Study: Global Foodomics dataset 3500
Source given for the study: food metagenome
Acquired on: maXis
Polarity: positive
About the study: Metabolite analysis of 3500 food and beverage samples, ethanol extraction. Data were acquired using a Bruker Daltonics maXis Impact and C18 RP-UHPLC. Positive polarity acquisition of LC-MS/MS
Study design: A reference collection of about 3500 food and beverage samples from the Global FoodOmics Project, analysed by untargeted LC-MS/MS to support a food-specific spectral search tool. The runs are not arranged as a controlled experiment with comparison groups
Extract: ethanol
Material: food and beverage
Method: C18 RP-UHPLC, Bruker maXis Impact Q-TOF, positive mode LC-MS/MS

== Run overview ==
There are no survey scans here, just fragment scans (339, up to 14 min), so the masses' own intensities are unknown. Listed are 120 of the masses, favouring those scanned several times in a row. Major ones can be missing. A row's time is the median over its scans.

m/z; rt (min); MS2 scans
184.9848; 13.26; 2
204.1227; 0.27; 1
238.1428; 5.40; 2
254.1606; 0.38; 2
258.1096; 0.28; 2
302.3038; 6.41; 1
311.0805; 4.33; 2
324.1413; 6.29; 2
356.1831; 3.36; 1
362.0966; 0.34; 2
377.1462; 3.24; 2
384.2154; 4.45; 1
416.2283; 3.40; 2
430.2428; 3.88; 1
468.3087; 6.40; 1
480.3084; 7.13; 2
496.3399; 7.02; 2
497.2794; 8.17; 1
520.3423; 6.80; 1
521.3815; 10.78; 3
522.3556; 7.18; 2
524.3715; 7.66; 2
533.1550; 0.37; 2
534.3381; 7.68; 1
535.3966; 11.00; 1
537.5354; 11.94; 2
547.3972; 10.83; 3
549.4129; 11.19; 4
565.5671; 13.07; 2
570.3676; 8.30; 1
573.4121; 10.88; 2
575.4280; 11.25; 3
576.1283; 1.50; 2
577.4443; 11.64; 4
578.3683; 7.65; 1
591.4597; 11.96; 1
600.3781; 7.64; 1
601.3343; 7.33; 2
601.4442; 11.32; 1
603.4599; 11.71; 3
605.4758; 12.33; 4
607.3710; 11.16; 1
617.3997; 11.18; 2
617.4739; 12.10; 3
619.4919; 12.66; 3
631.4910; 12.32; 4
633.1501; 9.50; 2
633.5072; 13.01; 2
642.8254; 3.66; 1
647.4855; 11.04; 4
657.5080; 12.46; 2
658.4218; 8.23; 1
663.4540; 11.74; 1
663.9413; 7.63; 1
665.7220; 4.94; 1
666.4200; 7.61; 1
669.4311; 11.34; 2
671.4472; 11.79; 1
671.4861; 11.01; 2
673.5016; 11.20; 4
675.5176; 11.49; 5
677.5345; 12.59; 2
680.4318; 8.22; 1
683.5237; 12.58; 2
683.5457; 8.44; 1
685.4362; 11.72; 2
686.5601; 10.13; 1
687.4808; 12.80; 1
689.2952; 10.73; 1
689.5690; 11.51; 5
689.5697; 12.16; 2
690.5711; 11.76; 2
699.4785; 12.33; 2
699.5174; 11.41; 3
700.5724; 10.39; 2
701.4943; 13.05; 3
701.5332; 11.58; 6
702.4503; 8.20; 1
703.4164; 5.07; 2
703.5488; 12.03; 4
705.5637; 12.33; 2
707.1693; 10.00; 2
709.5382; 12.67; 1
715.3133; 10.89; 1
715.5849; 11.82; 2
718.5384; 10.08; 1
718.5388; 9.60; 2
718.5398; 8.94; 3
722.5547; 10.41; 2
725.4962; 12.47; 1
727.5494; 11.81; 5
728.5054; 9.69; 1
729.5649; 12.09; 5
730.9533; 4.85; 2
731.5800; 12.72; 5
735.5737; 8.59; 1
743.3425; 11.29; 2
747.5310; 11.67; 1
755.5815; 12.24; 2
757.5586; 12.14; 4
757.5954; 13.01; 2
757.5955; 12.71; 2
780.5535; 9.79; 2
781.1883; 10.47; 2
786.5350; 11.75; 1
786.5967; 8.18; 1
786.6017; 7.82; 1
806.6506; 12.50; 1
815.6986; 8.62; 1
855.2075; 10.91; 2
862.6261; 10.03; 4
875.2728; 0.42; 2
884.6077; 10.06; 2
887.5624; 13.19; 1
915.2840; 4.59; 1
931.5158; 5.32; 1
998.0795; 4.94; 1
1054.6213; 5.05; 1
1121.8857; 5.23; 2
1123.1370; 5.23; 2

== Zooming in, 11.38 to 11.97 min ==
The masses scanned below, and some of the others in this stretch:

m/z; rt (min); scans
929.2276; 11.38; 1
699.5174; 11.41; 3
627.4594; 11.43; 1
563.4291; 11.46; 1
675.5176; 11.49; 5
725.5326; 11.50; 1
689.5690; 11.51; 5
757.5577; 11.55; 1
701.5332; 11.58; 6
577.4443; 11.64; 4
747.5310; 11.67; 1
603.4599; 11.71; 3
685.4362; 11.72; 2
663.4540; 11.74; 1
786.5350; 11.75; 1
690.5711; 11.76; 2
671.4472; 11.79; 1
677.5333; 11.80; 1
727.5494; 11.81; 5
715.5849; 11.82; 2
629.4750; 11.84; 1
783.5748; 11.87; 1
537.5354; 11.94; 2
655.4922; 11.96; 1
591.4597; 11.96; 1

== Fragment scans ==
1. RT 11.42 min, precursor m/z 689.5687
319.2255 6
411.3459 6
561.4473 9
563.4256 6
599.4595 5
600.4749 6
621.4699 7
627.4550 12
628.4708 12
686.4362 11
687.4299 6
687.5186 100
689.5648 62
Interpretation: Ion formula probably C41H78NaO6+. This scan alone may not settle the call. Some main peaks are unassigned, so the spectrum may be mixed.

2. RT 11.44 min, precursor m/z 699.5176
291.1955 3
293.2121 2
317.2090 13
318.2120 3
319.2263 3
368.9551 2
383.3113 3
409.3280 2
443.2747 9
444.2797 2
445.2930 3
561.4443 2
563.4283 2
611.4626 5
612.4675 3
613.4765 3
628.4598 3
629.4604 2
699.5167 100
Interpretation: Ion formula probably C41H72NaO7+.
Peaks: 291.1955 C18H27O3+ | 317.2090 C18H30NaO3+ | 319.2263 C20H31O3+ | 383.3113 C21H44NaO4+ | 409.3280 C23H46NaO4+ | 443.2747 C25H40NaO5+ | 611.4626 C37H64NaO5+ (loss of C4H8O2) | 613.4765 C37H66NaO5+ (loss of C4H6O2) | 699.5167 C41H72NaO7+ (precursor)

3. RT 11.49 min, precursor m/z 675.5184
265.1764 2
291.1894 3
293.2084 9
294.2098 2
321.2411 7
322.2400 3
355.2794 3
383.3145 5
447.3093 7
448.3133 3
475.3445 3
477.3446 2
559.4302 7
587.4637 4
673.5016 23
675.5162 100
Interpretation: Ion formula probably C39H72NaO7+. This scan alone may not settle the call.

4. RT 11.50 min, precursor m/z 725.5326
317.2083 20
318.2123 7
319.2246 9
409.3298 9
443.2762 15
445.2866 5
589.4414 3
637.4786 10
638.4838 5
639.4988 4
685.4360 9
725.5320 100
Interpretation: C43H74NaO7+; most likely C43H74O7 as [M+Na]+. No structure assigned.
Peaks: 317.2083 C18H30NaO3+ | 319.2246 C18H32NaO3+ | 409.3298 C25H45O4+ | 443.2762 C25H40NaO5+ | 589.4414 C34H62NaO6+ (loss of C9H12O) | 639.4988 C41H67O5+ | 725.5320 C43H74NaO7+ (precursor)

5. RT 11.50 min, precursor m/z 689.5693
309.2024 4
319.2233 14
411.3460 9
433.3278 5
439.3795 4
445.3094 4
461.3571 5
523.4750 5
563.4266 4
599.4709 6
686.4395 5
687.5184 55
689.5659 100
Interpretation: Composition C41H78NaO6+; not identified further.

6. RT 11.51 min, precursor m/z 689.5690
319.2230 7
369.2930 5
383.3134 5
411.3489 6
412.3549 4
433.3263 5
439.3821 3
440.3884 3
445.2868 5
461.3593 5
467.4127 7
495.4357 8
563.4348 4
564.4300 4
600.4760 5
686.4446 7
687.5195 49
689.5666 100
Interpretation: Composition C41H78NaO6+; not identified further.

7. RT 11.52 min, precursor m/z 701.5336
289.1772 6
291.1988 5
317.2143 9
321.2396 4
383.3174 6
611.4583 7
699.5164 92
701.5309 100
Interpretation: Ion formula probably C41H74NaO7+. This scan alone may not settle the call.

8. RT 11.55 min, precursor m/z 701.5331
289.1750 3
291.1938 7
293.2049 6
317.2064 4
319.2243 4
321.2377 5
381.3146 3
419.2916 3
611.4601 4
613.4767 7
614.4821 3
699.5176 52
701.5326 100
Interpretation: Ion formula probably C41H74NaO7+. This scan alone may not settle the call.

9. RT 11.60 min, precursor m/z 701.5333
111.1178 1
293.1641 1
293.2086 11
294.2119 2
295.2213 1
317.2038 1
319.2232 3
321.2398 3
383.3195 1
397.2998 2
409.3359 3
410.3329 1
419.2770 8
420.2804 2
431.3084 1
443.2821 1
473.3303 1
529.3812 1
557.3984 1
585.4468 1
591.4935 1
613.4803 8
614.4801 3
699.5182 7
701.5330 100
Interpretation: Ion formula probably C41H74NaO7+.
Peaks: 293.2086 C16H30NaO3+ | 319.2232 C18H32NaO3+ | 321.2398 C18H34NaO3+ | 585.4468 C35H62NaO5+ (loss of C6H12O2) | 591.4935 C35H68NaO5+ (loss of C6H6O2) | 701.5330 C41H74NaO7+ (precursor)

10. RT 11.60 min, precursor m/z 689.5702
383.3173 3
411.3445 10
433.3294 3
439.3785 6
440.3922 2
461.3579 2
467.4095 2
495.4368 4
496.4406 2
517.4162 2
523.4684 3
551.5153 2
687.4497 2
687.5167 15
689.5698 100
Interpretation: Composition C41H78NaO6+; not identified further.
Peaks: 433.3294 C25H46NaO4+ | 439.3785 C27H51O4+ | 461.3579 C27H50NaO4+ | 467.4095 C29H55O4+ | 495.4368 C29H60NaO4+ (loss of C12H18O2) | 523.4684 C31H64NaO4+ (loss of C10H14O2) | 689.5698 C41H78NaO6+ (precursor)

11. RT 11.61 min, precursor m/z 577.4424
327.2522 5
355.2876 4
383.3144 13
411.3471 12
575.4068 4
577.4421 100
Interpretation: Ion formula probably C33H62NaO6+.
Peaks: 327.2522 C19H35O4+ | 383.3144 C23H43O4+ (loss of C10H19NaO2) | 411.3471 C25H47O4+ (loss of C8H15NaO2) | 577.4421 C33H62NaO6+ (precursor)

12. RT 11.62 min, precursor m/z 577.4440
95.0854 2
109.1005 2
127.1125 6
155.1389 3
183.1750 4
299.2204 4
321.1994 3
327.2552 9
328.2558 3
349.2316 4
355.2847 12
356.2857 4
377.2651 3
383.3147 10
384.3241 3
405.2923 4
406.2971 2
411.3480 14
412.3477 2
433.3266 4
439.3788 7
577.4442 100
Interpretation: Composition C33H62NaO6+; not identified further. This scan alone may not settle the call.

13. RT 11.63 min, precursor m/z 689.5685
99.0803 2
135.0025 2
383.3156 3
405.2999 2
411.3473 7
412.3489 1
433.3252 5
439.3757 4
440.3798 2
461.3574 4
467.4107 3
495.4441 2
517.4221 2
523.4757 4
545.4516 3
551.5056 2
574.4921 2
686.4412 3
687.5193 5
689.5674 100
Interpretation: Composition C41H78NaO6+; not identified further. This scan alone may not settle the call.

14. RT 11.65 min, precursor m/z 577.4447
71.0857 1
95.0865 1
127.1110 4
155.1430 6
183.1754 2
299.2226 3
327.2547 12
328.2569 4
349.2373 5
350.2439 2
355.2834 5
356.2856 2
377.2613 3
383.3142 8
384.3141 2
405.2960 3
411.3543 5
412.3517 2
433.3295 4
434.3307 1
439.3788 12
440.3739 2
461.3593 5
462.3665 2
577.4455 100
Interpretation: Composition C33H62NaO6+; not identified further.
Peaks: 71.0857 C5H11+ | 127.1110 C8H15O+ | 155.1430 C10H19O+ | 355.2834 C21H39O4+ | 383.3142 C23H43O4+ (loss of C10H19NaO2) | 405.2960 C23H42NaO4+ (loss of C10H20O2) | 433.3295 C25H46NaO4+ (loss of C8H16O2) | 439.3788 C27H51O4+ (loss of C6H11NaO2) | 461.3593 C27H50NaO4+ (loss of C6H12O2) | 577.4455 C33H62NaO6+ (precursor)

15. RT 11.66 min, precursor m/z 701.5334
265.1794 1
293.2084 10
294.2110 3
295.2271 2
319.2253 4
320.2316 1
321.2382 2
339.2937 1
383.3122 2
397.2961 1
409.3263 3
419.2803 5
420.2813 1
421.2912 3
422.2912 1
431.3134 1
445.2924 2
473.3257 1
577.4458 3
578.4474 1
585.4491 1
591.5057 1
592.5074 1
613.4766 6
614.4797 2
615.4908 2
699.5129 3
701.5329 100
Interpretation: Ion formula probably C41H74NaO7+.
Peaks: 265.1794 C16H25O3+ | 293.2084 C16H30NaO3+ | 295.2271 C18H31O3+ | 319.2253 C20H31O3+ | 321.2382 C18H34NaO3+ | 383.3122 C21H44NaO4+ | 409.3263 C23H46NaO4+ | 421.2912 C23H42NaO5+ | 445.2924 C25H42NaO5+ | 577.4458 C35H61O6+ (loss of C6H13NaO) | 585.4491 C35H62NaO5+ (loss of C6H12O2) | 613.4766 C37H66NaO5+ (loss of C4H8O2) | 701.5329 C41H74NaO7+ (precursor)

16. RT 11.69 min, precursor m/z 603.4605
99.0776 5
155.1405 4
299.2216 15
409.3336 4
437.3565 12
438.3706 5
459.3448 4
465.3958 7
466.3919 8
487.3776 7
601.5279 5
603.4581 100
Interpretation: Composition C35H64NaO6+; not identified further. This scan alone may not settle the call.

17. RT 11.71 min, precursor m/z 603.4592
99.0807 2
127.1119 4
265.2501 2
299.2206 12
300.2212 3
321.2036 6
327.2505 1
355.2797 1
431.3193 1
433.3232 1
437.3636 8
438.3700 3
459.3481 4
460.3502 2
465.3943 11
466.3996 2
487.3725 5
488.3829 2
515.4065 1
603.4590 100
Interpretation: Ion formula probably C35H64NaO6+.
Peaks: 99.0807 C6H11O+ | 127.1119 C8H15O+ | 265.2501 C16H34NaO+ | 299.2206 C17H31O4+ | 321.2036 C17H30NaO4+ | 327.2505 C17H36NaO4+ | 355.2797 C19H40NaO4+ | 465.3943 C29H53O4+ (loss of C6H11NaO2) | 603.4590 C35H64NaO6+ (precursor)

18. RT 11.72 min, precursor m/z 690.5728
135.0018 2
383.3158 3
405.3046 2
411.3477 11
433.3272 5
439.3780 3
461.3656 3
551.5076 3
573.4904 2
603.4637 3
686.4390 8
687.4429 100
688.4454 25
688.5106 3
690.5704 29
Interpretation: Ion formula probably C41H78NaO6+. The selected precursor is its M+1 isotope peak.

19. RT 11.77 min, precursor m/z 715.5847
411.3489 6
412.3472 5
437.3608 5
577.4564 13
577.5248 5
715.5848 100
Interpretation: Composition C43H80NaO6+; not identified further. This scan alone may not settle the call.

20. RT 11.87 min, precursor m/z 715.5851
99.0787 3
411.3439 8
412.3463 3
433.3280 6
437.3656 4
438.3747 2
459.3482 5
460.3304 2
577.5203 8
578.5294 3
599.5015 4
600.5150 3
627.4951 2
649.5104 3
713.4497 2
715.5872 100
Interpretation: Composition C43H80NaO6+; not identified further. This scan alone may not settle the call.

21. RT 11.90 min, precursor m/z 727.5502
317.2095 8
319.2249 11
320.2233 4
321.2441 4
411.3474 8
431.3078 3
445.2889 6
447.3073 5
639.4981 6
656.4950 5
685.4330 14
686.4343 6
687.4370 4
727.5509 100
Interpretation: Ion formula probably C43H76NaO7+.
Peaks: 317.2095 C20H29O3+ | 411.3474 C25H47O4+ | 447.3073 C25H44NaO5+ | 639.4981 C41H67O5+ | 656.4950 C39H69NaO6+• | 727.5509 C43H76NaO7+ (precursor)

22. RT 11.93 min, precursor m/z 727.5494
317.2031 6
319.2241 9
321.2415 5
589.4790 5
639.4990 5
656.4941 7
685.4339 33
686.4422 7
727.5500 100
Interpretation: Ion formula probably C43H76NaO7+. This scan alone may not settle the call.

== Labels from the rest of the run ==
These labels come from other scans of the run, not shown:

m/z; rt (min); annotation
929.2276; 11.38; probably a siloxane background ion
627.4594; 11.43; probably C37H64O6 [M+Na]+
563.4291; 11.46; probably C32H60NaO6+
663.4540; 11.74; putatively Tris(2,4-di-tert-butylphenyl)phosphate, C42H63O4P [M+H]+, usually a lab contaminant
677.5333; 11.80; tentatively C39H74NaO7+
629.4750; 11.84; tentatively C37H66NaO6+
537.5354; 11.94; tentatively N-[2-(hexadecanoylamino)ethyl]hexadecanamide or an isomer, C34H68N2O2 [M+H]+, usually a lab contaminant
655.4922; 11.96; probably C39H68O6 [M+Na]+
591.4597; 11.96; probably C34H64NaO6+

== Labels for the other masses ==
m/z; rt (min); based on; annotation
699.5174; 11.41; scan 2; tentatively C41H72NaO7+
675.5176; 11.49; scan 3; tentatively C39H72NaO7+
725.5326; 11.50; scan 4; probably C43H74O7 [M+Na]+
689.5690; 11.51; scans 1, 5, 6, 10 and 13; tentatively C41H78NaO6+ (the spectrum may be mixed)
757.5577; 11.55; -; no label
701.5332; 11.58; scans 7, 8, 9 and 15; tentatively C41H74NaO7+
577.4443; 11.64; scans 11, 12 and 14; tentatively C33H62NaO6+
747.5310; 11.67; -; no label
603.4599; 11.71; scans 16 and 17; probably C35H64NaO6+
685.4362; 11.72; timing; probably [M+Na]+ of the molecule that gives 663.4540 (putatively Tris(2,4-di-tert-butylphenyl)phosphate), usually a lab contaminant
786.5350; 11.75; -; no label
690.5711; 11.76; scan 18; perhaps an isotope peak of C41H78NaO6+
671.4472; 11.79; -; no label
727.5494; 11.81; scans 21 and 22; tentatively C43H76NaO7+
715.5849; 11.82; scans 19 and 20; probably C43H80NaO6+
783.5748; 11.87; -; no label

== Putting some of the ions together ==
- At 11.74 min, 2 masses probably come from one molecule, putatively Tris(2,4-di-tert-butylphenyl)phosphate (C42H63O4P), usually a lab contaminant: 663.4540 [M+H]+ and 685.4362 [M+Na]+.